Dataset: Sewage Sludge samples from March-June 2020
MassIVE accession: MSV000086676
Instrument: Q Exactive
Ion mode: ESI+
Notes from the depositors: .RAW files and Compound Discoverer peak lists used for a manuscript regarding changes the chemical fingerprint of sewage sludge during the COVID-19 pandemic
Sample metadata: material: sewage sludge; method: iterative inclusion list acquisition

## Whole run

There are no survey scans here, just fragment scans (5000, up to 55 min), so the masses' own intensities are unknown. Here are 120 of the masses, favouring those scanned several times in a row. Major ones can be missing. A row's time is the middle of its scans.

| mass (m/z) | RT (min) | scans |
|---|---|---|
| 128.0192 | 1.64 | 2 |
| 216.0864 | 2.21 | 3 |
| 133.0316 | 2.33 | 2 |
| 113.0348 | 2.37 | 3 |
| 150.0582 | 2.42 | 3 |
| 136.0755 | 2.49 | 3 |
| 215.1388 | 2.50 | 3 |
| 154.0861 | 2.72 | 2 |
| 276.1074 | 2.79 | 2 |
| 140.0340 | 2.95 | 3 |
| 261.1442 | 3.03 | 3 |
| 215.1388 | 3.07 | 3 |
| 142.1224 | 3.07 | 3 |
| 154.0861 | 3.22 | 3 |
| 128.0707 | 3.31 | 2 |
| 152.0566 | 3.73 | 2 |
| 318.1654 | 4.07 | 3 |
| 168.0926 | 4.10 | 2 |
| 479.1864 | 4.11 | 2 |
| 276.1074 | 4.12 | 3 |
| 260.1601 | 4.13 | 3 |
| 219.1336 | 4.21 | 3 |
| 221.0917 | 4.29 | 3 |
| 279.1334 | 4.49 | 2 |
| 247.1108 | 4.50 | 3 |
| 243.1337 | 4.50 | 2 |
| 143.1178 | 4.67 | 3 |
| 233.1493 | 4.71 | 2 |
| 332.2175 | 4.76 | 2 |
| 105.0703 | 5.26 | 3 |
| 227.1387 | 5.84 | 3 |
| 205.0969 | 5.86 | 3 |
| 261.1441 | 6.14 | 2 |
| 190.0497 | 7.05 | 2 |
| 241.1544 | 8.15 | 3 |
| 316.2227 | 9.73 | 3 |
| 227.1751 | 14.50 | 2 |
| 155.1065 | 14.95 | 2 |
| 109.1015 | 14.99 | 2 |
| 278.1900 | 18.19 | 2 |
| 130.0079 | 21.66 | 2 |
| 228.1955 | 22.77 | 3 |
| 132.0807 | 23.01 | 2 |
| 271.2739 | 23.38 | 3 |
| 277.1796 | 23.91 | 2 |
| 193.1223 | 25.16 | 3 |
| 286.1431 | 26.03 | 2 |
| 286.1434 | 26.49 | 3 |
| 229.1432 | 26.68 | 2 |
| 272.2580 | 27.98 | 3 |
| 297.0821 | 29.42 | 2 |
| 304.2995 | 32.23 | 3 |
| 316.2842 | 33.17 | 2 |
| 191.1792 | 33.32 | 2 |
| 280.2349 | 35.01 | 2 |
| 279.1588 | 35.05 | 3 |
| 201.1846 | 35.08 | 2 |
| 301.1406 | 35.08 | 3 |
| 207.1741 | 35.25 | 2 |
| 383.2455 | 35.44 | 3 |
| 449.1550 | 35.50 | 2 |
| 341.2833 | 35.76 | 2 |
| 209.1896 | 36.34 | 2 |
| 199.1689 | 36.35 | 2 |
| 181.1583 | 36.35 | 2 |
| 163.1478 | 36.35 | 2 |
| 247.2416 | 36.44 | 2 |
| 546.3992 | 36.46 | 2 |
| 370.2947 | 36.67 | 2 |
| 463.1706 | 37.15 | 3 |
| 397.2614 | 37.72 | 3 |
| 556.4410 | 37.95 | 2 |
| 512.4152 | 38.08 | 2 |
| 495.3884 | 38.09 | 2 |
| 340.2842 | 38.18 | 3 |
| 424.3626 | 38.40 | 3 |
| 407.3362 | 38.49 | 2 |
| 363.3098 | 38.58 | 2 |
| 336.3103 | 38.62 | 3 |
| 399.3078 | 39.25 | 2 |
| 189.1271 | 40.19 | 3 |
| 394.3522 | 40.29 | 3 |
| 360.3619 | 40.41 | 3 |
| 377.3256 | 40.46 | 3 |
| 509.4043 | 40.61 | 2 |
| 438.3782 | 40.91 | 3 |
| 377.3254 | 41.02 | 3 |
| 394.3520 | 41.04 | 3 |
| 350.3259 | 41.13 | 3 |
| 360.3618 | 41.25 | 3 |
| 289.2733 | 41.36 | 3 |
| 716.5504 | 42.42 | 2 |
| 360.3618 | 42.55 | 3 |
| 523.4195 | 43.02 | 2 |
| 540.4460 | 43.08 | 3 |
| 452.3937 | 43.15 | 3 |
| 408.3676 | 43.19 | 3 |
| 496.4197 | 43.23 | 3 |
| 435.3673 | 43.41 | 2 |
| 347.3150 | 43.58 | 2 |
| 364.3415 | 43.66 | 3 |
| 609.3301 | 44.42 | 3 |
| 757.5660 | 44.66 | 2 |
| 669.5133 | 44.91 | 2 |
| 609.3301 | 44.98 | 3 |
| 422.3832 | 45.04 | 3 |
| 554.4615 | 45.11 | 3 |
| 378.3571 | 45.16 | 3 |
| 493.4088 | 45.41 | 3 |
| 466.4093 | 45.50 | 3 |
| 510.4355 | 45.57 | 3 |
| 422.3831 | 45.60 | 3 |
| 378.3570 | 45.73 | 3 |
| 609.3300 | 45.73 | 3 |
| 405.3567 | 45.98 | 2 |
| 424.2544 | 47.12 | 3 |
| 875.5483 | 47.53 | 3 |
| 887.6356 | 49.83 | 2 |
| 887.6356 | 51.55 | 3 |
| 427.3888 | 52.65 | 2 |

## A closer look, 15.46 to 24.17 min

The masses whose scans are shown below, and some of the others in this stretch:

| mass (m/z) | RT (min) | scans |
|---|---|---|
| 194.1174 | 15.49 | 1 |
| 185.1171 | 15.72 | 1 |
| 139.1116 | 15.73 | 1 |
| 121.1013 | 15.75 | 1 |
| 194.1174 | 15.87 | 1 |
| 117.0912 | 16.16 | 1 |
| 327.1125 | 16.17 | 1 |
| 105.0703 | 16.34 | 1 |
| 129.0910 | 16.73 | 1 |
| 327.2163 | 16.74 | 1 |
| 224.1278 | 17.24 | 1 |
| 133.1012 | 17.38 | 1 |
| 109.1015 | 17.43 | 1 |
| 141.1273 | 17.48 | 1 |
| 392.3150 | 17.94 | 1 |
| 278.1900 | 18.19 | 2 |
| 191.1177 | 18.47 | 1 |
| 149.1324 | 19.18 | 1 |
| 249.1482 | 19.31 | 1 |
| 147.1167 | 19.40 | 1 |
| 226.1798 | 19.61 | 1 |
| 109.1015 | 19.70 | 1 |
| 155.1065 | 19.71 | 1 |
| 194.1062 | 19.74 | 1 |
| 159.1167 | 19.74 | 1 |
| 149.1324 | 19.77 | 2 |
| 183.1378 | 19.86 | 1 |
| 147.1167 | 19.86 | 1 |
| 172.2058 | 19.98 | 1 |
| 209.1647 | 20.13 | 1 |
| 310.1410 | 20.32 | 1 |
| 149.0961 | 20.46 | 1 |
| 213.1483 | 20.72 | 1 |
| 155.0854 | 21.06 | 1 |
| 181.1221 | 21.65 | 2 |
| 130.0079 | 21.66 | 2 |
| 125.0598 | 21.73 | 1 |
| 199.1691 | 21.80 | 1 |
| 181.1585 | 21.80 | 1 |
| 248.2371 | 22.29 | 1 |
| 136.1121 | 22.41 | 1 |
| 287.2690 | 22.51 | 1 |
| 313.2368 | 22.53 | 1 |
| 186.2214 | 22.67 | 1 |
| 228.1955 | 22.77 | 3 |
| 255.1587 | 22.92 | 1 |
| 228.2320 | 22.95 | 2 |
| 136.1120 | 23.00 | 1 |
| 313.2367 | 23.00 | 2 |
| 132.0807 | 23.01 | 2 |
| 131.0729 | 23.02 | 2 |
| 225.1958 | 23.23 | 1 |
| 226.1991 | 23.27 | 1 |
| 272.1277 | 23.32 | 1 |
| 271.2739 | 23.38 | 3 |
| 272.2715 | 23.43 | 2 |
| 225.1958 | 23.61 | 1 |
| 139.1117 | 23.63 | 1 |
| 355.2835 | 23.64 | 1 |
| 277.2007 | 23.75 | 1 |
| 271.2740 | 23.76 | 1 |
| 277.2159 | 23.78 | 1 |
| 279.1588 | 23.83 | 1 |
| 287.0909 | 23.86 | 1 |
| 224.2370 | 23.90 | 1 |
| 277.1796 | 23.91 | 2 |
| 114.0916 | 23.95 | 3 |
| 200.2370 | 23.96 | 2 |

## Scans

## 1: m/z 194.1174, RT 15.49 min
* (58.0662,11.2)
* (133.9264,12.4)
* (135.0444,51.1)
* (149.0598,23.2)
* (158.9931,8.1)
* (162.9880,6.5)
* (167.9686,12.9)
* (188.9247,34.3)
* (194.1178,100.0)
Ion formula C11H16NO2+; adduct and structure open.
Ranked candidates for C11H15NO2 [M+H]+: 3,4-Methylenedioxy-N-methylamphetamine (MDMA), CNC(C)Cc1ccc2c(c1)OCO2: 0.42; 1,3-Benzodioxolylbutanamine, CCC(N)Cc1ccc2c(c1)OCO2: 0.07; Lobivine, CN(C)CCc1ccc2c(c1)OCO2: 0.06; 3,4-Methylenedioxyphentermine, CC(C)(N)Cc1ccc2c(c1)OCO2: 0.04; other: 0.41
Assigned peaks: m/z 58.0662 C3H8N+; m/z 135.0444 C8H7O2+ loss of C3H9N; m/z 149.0598 C9H9O2+ loss of C2H7N; m/z 194.1178 precursor

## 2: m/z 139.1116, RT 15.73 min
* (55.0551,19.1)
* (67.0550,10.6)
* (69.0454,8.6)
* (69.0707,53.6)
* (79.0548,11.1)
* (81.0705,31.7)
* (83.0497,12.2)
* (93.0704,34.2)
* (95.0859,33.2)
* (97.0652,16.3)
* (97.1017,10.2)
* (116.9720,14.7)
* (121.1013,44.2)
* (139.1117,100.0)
Ion formula C9H15O+; adduct and structure open.
Assigned peaks: m/z 55.0551 C4H7+ loss of C5H8O; m/z 67.0550 C5H7+ loss of C4H8O; m/z 69.0707 C5H9+ loss of C4H6O; m/z 79.0548 C6H7+ loss of C3H8O; m/z 81.0705 C6H9+ loss of C3H6O; m/z 83.0497 C5H7O+ loss of C4H8; m/z 93.0704 C7H9+ loss of C2H6O; m/z 95.0859 C7H11+ loss of C2H4O; m/z 97.0652 C6H9O+ loss of C3H6; m/z 97.1017 C7H13+ loss of C2H2O; m/z 121.1013 C9H13+ loss of H2O; m/z 139.1117 precursor

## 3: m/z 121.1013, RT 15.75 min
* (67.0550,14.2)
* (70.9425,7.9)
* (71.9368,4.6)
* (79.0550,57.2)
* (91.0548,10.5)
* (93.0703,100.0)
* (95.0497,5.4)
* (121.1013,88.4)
Ion formula C9H13+; adduct and structure open.
Assigned peaks: m/z 67.0550 C5H7+ loss of C4H6; m/z 79.0550 C6H7+ loss of C3H6; m/z 91.0548 C7H7+ loss of C2H6; m/z 93.0703 C7H9+ loss of C2H4; m/z 121.1013 precursor

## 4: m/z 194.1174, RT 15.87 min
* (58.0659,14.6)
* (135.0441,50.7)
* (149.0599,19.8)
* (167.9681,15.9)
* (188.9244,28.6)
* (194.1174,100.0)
Ion formula C11H16NO2+; adduct and structure open.
Ranked candidates for C11H15NO2 [M+H]+: 3,4-Methylenedioxy-N-methylamphetamine (MDMA), CNC(C)Cc1ccc2c(c1)OCO2: 0.42; 1,3-Benzodioxolylbutanamine, CCC(N)Cc1ccc2c(c1)OCO2: 0.07; Lobivine, CN(C)CCc1ccc2c(c1)OCO2: 0.06; 3,4-Methylenedioxyphentermine, CC(C)(N)Cc1ccc2c(c1)OCO2: 0.04; other: 0.41
Assigned peaks: m/z 58.0659 C3H8N+; m/z 135.0441 C8H7O2+ loss of C3H9N; m/z 149.0599 C9H9O2+ loss of C2H7N; m/z 194.1174 precursor

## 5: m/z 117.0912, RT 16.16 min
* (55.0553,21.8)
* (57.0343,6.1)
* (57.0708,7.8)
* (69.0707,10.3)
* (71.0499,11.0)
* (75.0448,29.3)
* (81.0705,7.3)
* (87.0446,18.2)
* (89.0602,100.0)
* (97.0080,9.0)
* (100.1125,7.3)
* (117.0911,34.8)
C6H13O2+; most likely C6H12O2 as [M+H]+. No structure assigned. Likely class: Fatty Acyls.
Ranked candidates for C6H12O2 [M+H]+: hexanoate, CCCCCC(=O)O: 0.57; 4-Methylvaleric acid, CC(C)CCC(=O)O: 0.10; 2-Methylvaleric Acid, CCCC(C)C(=O)O: 0.05; CCC(C)CC(=O)O: 0.04; other: 0.24
Assigned peaks: m/z 55.0553 C4H7+ loss of C2H6O2; m/z 57.0343 C3H5O+ loss of C3H8O; m/z 57.0708 C4H9+ loss of C2H4O2; m/z 69.0707 C5H9+ loss of CH4O2; m/z 71.0499 C4H7O+ loss of C2H6O; m/z 75.0448 C3H7O2+ loss of C3H6; m/z 81.0705 C6H9+ loss of 2 H2O; m/z 87.0446 C4H7O2+ loss of C2H6; m/z 89.0602 C4H9O2+ loss of C2H4; m/z 117.0911 precursor

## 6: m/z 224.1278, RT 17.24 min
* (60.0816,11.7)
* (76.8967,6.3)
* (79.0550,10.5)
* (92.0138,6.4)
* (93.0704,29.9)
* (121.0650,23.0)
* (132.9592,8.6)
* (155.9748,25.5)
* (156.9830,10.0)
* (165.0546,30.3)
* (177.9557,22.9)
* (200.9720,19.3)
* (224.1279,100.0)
Ion formula C12H18NO3+; adduct and structure open.
Assigned peaks: m/z 60.0816 C3H10N+; m/z 79.0550 C6H7+; m/z 93.0704 C7H9+; m/z 121.0650 C8H9O+; m/z 165.0546 C9H9O3+ loss of C3H9N; m/z 224.1279 precursor

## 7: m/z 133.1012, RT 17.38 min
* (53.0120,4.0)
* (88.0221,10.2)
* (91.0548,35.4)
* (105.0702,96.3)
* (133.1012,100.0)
Ion formula C10H13+; adduct and structure open.
Assigned peaks: m/z 91.0548 C7H7+ loss of C3H6; m/z 105.0702 C8H9+ loss of C2H4; m/z 133.1012 precursor

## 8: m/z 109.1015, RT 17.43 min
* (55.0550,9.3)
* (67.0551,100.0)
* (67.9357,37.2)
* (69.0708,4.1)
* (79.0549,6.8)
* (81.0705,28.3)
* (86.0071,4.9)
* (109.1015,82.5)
Ion formula C8H13+; adduct and structure open.
Assigned peaks: m/z 55.0550 C4H7+ loss of C4H6; m/z 67.0551 C5H7+ loss of C3H6; m/z 69.0708 C5H9+ loss of C3H4; m/z 79.0549 C6H7+ loss of C2H6; m/z 81.0705 C6H9+ loss of C2H4; m/z 109.1015 precursor

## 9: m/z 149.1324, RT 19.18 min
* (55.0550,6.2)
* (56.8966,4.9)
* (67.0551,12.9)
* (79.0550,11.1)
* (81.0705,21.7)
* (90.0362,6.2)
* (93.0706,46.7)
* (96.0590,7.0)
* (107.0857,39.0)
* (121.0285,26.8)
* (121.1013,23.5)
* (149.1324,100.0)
Ion formula C11H17+; adduct and structure open.
Assigned peaks: m/z 55.0550 C4H7+ loss of C7H10; m/z 67.0551 C5H7+ loss of C6H10; m/z 79.0550 C6H7+ loss of C5H10; m/z 81.0705 C6H9+ loss of C5H8; m/z 93.0706 C7H9+ loss of C4H8; m/z 107.0857 C8H11+ loss of C3H6; m/z 121.1013 C9H13+ loss of C2H4; m/z 149.1324 precursor

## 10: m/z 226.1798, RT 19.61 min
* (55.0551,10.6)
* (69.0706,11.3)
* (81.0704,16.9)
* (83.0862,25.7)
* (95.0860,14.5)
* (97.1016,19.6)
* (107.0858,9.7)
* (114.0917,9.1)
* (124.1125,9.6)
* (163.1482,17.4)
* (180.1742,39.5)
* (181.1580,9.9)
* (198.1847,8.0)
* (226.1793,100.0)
Neutral losses: CO to 198.1847, CH2O2 to 180.1742. Small ions: 163.1482 C12H19+, 124.1125 C8H14N+, 114.0917 C6H12NO+, 107.0858 C8H11+, 97.1016 C7H13+, 95.0860 C7H11+, 83.0862 C6H11+, 81.0704 C6H9+. No formula scored well. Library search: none.

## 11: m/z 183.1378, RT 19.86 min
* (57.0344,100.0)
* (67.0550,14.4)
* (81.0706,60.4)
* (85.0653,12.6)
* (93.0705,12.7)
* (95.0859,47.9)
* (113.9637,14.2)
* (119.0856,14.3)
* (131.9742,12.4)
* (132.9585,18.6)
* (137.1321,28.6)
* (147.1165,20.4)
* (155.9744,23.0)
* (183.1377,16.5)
Ion formula C11H19O2+; adduct and structure open.
Assigned peaks: m/z 57.0344 C3H5O+; m/z 67.0550 C5H7+; m/z 81.0706 C6H9+; m/z 85.0653 C5H9O+ loss of C6H10O; m/z 93.0705 C7H9+ loss of C4H10O2; m/z 95.0859 C7H11+ loss of C4H8O2; m/z 119.0856 C9H11+; m/z 137.1321 C10H17+ loss of CH2O2; m/z 147.1165 C11H15+ loss of 2 H2O; m/z 183.1377 precursor

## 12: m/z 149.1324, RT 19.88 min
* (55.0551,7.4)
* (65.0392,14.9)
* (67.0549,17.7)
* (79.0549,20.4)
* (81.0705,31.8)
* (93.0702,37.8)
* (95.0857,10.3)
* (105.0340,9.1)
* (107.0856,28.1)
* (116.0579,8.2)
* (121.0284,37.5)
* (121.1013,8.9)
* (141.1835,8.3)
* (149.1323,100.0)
Ion formula C11H17+; adduct and structure open.
Assigned peaks: m/z 55.0551 C4H7+ loss of C7H10; m/z 65.0392 C5H5+ loss of C6H12; m/z 67.0549 C5H7+ loss of C6H10; m/z 79.0549 C6H7+ loss of C5H10; m/z 81.0705 C6H9+ loss of C5H8; m/z 93.0702 C7H9+ loss of C4H8; m/z 95.0857 C7H11+ loss of C4H6; m/z 107.0856 C8H11+ loss of C3H6; m/z 121.1013 C9H13+ loss of C2H4; m/z 149.1323 precursor

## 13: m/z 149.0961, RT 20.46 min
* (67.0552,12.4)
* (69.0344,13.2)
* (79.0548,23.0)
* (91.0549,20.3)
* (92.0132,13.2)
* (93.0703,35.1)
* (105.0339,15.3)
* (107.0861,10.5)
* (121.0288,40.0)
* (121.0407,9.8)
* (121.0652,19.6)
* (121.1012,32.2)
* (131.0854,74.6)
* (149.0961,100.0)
Ion formula C10H13O+; adduct and structure open.
Assigned peaks: m/z 67.0552 C5H7+ loss of C5H6O; m/z 69.0344 C4H5O+ loss of C6H8; m/z 79.0548 C6H7+ loss of C4H6O; m/z 91.0549 C7H7+ loss of C3H6O; m/z 93.0703 C7H9+ loss of C3H4O; m/z 105.0339 C7H5O+ loss of C3H8; m/z 107.0861 C8H11+ loss of C2H2O; m/z 121.0652 C8H9O+ loss of C2H4; m/z 121.1012 C9H13+ loss of CO; m/z 131.0854 C10H11+ loss of H2O; m/z 149.0961 precursor

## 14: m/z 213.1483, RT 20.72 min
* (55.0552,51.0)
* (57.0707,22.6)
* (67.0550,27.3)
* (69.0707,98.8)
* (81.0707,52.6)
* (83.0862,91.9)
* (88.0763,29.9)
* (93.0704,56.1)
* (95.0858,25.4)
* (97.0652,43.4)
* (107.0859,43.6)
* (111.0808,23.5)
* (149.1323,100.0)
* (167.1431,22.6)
Likely Dodecanedioic acid, O=C(O)CCCCCCCCCCC(=O)O or a close isomer (C12H22O4, [M+H-H2O]+).
Assigned peaks: m/z 55.0552 C4H7+; m/z 57.0707 C4H9+; m/z 67.0550 C5H7+; m/z 69.0707 C5H9+; m/z 81.0707 C6H9+; m/z 83.0862 C6H11+; m/z 93.0704 C7H9+; m/z 95.0858 C7H11+; m/z 97.0652 C6H9O+; m/z 107.0859 C8H11+; m/z 111.0808 C7H11O+; m/z 149.1323 C11H17+ loss of CH2O2 + H2O; m/z 167.1431 C11H19O+ loss of CH2O2

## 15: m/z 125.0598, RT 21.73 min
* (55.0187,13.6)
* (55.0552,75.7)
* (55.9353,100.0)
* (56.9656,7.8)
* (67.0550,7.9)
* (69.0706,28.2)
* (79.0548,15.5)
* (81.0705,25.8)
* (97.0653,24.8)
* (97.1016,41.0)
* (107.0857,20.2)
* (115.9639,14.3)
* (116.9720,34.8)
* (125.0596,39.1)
Tentative composition C7H9O2+.

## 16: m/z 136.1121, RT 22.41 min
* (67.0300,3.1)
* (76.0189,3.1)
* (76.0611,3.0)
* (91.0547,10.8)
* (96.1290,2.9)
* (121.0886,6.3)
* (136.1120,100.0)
Ion formula C9H14N+; adduct and structure open.
Assigned peaks: m/z 91.0547 C7H7+ loss of C2H7N; m/z 121.0886 C8H11N+•; m/z 136.1120 precursor

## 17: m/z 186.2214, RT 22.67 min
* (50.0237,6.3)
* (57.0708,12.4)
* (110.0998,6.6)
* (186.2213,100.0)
Ion formula C12H28N+; adduct and structure open.

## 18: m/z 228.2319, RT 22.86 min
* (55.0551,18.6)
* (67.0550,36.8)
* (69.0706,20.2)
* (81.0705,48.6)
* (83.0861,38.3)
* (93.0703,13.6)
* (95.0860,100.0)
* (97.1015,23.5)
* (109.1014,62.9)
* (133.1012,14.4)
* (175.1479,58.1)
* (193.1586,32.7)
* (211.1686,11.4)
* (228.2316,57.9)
Ion formula C14H30NO+; adduct and structure open.
Assigned peaks: m/z 55.0551 C4H7+; m/z 67.0550 C5H7+; m/z 69.0706 C5H9+; m/z 81.0705 C6H9+; m/z 83.0861 C6H11+; m/z 93.0703 C7H9+; m/z 95.0860 C7H11+; m/z 97.1015 C7H13+; m/z 109.1014 C8H13+; m/z 228.2316 precursor

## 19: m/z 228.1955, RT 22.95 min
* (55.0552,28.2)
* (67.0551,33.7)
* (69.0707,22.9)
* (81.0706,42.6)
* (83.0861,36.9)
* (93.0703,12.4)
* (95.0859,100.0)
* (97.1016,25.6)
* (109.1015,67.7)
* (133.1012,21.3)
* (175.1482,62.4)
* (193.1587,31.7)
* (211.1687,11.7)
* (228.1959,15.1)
Ion formula C13H26NO2+; adduct and structure open. Likely class: Fatty Acyls.
Assigned peaks: m/z 55.0552 C4H7+; m/z 67.0551 C5H7+; m/z 69.0707 C5H9+; m/z 81.0706 C6H9+; m/z 83.0861 C6H11+; m/z 93.0703 C7H9+; m/z 95.0859 C7H11+; m/z 97.1016 C7H13+; m/z 109.1015 C8H13+; m/z 133.1012 C10H13+; m/z 175.1482 C13H19+ loss of 2 H2O + NH3; m/z 193.1587 C13H21O+ loss of H2O + NH3; m/z 228.1959 precursor

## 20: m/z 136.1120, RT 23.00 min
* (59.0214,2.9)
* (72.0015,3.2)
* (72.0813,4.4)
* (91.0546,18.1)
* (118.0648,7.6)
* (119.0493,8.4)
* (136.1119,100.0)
Ion formula C9H14N+; adduct and structure open.
Assigned peaks: m/z 72.0813 C4H10N+ loss of C5H4; m/z 91.0546 C7H7+ loss of C2H7N; m/z 136.1119 precursor

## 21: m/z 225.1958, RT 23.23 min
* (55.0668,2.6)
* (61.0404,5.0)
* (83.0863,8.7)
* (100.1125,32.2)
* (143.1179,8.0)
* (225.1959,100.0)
Best structure, with high confidence: Dicyclohexylurea, O=C(NC1CCCCC1)NC1CCCCC1 (C13H24N2O, [M+H]+). Likely class: Organic carbonic acids and derivatives.
Ranked candidates for C13H24N2O [M+H]+: Dicyclohexylurea, O=C(NC1CCCCC1)NC1CCCCC1: 0.97; other: 0.03
Assigned peaks: m/z 83.0863 C6H11+ (piece *C1CCCCC1); m/z 100.1125 C6H14N+ (piece *NC1CCCCC1); m/z 143.1179 C7H15N2O+ (piece *NC(=O)NC1CCCCC1); m/z 225.1959 precursor

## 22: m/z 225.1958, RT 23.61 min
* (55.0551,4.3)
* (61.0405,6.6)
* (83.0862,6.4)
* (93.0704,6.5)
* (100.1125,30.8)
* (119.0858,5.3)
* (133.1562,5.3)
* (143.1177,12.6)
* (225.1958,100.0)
Best structure, with high confidence: Dicyclohexylurea, O=C(NC1CCCCC1)NC1CCCCC1 (C13H24N2O, [M+H]+). Likely class: Organic carbonic acids and derivatives.
Ranked candidates for C13H24N2O [M+H]+: Dicyclohexylurea, O=C(NC1CCCCC1)NC1CCCCC1: 0.97; other: 0.03
Assigned peaks: m/z 55.0551 C4H7+; m/z 83.0862 C6H11+ (piece *C1CCCCC1); m/z 93.0704 C7H9+; m/z 100.1125 C6H14N+ (piece *NC1CCCCC1); m/z 119.0858 C9H11+; m/z 143.1177 C7H15N2O+ (piece *NC(=O)NC1CCCCC1); m/z 225.1958 precursor

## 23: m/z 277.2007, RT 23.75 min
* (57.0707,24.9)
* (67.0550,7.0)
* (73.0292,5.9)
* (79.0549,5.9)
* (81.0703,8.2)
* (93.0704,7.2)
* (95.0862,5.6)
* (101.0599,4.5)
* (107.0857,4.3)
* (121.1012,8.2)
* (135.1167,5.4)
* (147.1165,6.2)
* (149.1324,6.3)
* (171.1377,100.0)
C14H29O5+; most likely C14H28O5 as [M+H]+. No structure assigned. Likely class: Fatty Acyls.
Assigned peaks: m/z 57.0707 C4H9+; m/z 67.0550 C5H7+; m/z 73.0292 C3H5O2+; m/z 79.0549 C6H7+; m/z 81.0703 C6H9+; m/z 93.0704 C7H9+; m/z 95.0862 C7H11+; m/z 101.0599 C5H9O2+; m/z 107.0857 C8H11+; m/z 121.1012 C9H13+; m/z 135.1167 C10H15+; m/z 147.1165 C11H15+; m/z 149.1324 C11H17+; m/z 171.1377 C10H19O2+

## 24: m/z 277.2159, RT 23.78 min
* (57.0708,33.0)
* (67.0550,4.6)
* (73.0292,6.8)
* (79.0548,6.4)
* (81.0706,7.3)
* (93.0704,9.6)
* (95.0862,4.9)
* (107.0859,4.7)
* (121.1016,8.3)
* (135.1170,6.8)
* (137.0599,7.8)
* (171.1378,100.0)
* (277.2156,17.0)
Ion formula C18H29O2+; adduct and structure open.
Assigned peaks: m/z 57.0708 C4H9+; m/z 67.0550 C5H7+; m/z 73.0292 C3H5O2+; m/z 79.0548 C6H7+; m/z 81.0706 C6H9+; m/z 93.0704 C7H9+; m/z 95.0862 C7H11+; m/z 107.0859 C8H11+; m/z 121.1016 C9H13+; m/z 135.1170 C10H15+; m/z 137.0599 C8H9O2+; m/z 171.1378 C10H19O2+; m/z 277.2156 precursor

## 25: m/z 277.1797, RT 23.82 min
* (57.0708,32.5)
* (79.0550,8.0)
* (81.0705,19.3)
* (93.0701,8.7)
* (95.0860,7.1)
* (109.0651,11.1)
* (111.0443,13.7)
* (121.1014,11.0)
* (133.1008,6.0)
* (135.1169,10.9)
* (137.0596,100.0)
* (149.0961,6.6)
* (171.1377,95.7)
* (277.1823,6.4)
Ion formula C17H25O3+; adduct and structure open.
Assigned peaks: m/z 57.0708 C4H9+; m/z 79.0550 C6H7+; m/z 81.0705 C6H9+; m/z 93.0701 C7H9+; m/z 95.0860 C7H11+; m/z 109.0651 C7H9O+; m/z 111.0443 C6H7O2+; m/z 121.1014 C9H13+; m/z 133.1008 C10H13+; m/z 135.1169 C10H15+; m/z 137.0596 C8H9O2+; m/z 149.0961 C10H13O+; m/z 171.1377 C10H19O2+; m/z 277.1823 precursor

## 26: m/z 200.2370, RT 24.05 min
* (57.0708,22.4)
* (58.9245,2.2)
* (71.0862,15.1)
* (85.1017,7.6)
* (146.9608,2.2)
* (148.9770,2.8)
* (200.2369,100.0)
Ion formula C13H30N+; adduct and structure open. Likely class: Organonitrogen compounds.
Assigned peaks: m/z 57.0708 C4H9+; m/z 71.0862 C5H11+; m/z 85.1017 C6H13+; m/z 200.2369 precursor

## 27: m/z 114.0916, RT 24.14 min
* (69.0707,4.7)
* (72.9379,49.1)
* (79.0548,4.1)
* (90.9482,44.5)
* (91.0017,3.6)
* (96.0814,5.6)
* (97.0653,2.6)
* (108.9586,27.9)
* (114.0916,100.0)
Tentative composition C6H12NO+. Some main peaks are unassigned, so the spectrum may be mixed.

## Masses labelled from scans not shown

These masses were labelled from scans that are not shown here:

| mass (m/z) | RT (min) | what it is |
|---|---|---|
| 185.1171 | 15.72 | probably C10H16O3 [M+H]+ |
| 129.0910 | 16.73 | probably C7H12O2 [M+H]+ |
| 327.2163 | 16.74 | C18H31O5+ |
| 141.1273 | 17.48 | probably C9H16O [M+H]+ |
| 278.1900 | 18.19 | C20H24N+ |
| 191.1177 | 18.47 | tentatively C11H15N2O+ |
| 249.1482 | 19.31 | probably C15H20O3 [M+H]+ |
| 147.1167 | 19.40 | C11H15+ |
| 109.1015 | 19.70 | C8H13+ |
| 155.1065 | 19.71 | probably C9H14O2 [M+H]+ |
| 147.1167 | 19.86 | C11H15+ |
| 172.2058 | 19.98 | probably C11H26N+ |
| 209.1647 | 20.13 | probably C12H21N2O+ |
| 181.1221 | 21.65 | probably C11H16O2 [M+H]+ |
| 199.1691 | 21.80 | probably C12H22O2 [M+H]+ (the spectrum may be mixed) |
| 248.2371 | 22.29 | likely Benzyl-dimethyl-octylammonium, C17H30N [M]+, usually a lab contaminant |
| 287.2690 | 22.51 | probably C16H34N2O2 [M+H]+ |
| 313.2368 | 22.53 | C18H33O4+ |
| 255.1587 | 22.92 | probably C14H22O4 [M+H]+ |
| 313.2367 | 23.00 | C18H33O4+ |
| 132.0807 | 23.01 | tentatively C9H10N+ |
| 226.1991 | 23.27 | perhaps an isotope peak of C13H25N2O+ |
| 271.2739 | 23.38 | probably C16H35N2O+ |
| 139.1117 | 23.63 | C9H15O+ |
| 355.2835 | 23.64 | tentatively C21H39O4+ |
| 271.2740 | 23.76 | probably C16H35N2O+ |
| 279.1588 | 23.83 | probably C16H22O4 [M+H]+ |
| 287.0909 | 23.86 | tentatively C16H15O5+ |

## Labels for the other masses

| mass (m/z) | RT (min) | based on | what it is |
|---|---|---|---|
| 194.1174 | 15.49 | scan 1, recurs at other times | C11H16NO2+ (perhaps background, or a peak's tail) |
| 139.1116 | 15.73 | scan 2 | C9H15O+ |
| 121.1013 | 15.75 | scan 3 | C9H13+ |
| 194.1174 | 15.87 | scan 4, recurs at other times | C11H16NO2+ (perhaps background, or a peak's tail) |
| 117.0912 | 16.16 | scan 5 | probably C6H12O2 [M+H]+ |
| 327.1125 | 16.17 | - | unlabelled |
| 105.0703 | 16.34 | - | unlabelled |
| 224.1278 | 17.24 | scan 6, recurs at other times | C12H18NO3+ (perhaps background, or a peak's tail) |
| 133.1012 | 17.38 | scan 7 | C10H13+ |
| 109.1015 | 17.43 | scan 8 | C8H13+ |
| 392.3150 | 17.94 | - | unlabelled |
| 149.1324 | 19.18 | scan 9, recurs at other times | C11H17+ (perhaps background, or a peak's tail) |
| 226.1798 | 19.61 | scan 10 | unlabelled |
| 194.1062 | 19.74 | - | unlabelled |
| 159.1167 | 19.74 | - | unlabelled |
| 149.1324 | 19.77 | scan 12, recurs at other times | C11H17+ (perhaps background, or a peak's tail) |
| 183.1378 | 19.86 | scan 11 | C11H19O2+ |
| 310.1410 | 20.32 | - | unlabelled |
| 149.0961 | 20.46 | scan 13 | C10H13O+ |
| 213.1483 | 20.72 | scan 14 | likely Dodecanedioic acid or an isomer, C12H22O4 [M+H-H2O]+ |
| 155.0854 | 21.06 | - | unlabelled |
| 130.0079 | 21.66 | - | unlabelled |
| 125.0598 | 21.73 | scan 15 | tentatively C7H9O2+ |
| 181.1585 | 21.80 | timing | probably [M+H-H2O]+ of the molecule that gives 199.1691 (C12H22O2) |
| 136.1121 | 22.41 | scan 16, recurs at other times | C9H14N+ (perhaps background, or a peak's tail) |
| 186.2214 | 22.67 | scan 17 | probably C12H28N+ |
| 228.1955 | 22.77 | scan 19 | C13H26NO2+ |
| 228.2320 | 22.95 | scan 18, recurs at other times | C14H30NO+ (perhaps background, or a peak's tail) |
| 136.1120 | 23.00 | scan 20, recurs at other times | C9H14N+ (perhaps background, or a peak's tail) |
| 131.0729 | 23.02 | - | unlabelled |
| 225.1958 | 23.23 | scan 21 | Dicyclohexylurea, C13H24N2O [M+H]+, usually a lab contaminant |
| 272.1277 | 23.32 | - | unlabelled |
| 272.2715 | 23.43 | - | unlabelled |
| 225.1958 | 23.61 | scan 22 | Dicyclohexylurea, C13H24N2O [M+H]+, usually a lab contaminant |
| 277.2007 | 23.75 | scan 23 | probably C14H28O5 [M+H]+ |
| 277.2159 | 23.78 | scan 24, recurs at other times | C18H29O2+ (perhaps background, or a peak's tail) |
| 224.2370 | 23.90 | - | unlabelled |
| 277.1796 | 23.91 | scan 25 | C17H25O3+ |
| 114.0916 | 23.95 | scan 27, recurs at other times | tentatively C6H12NO+ (the spectrum may be mixed) (perhaps background, or a peak's tail) |
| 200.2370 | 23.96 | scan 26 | C13H30N+ |

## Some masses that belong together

- At 21.80 min, 2 masses probably come from one molecule, C12H22O2: 199.1691 [M+H]+ and 181.1585 [M+H-H2O]+.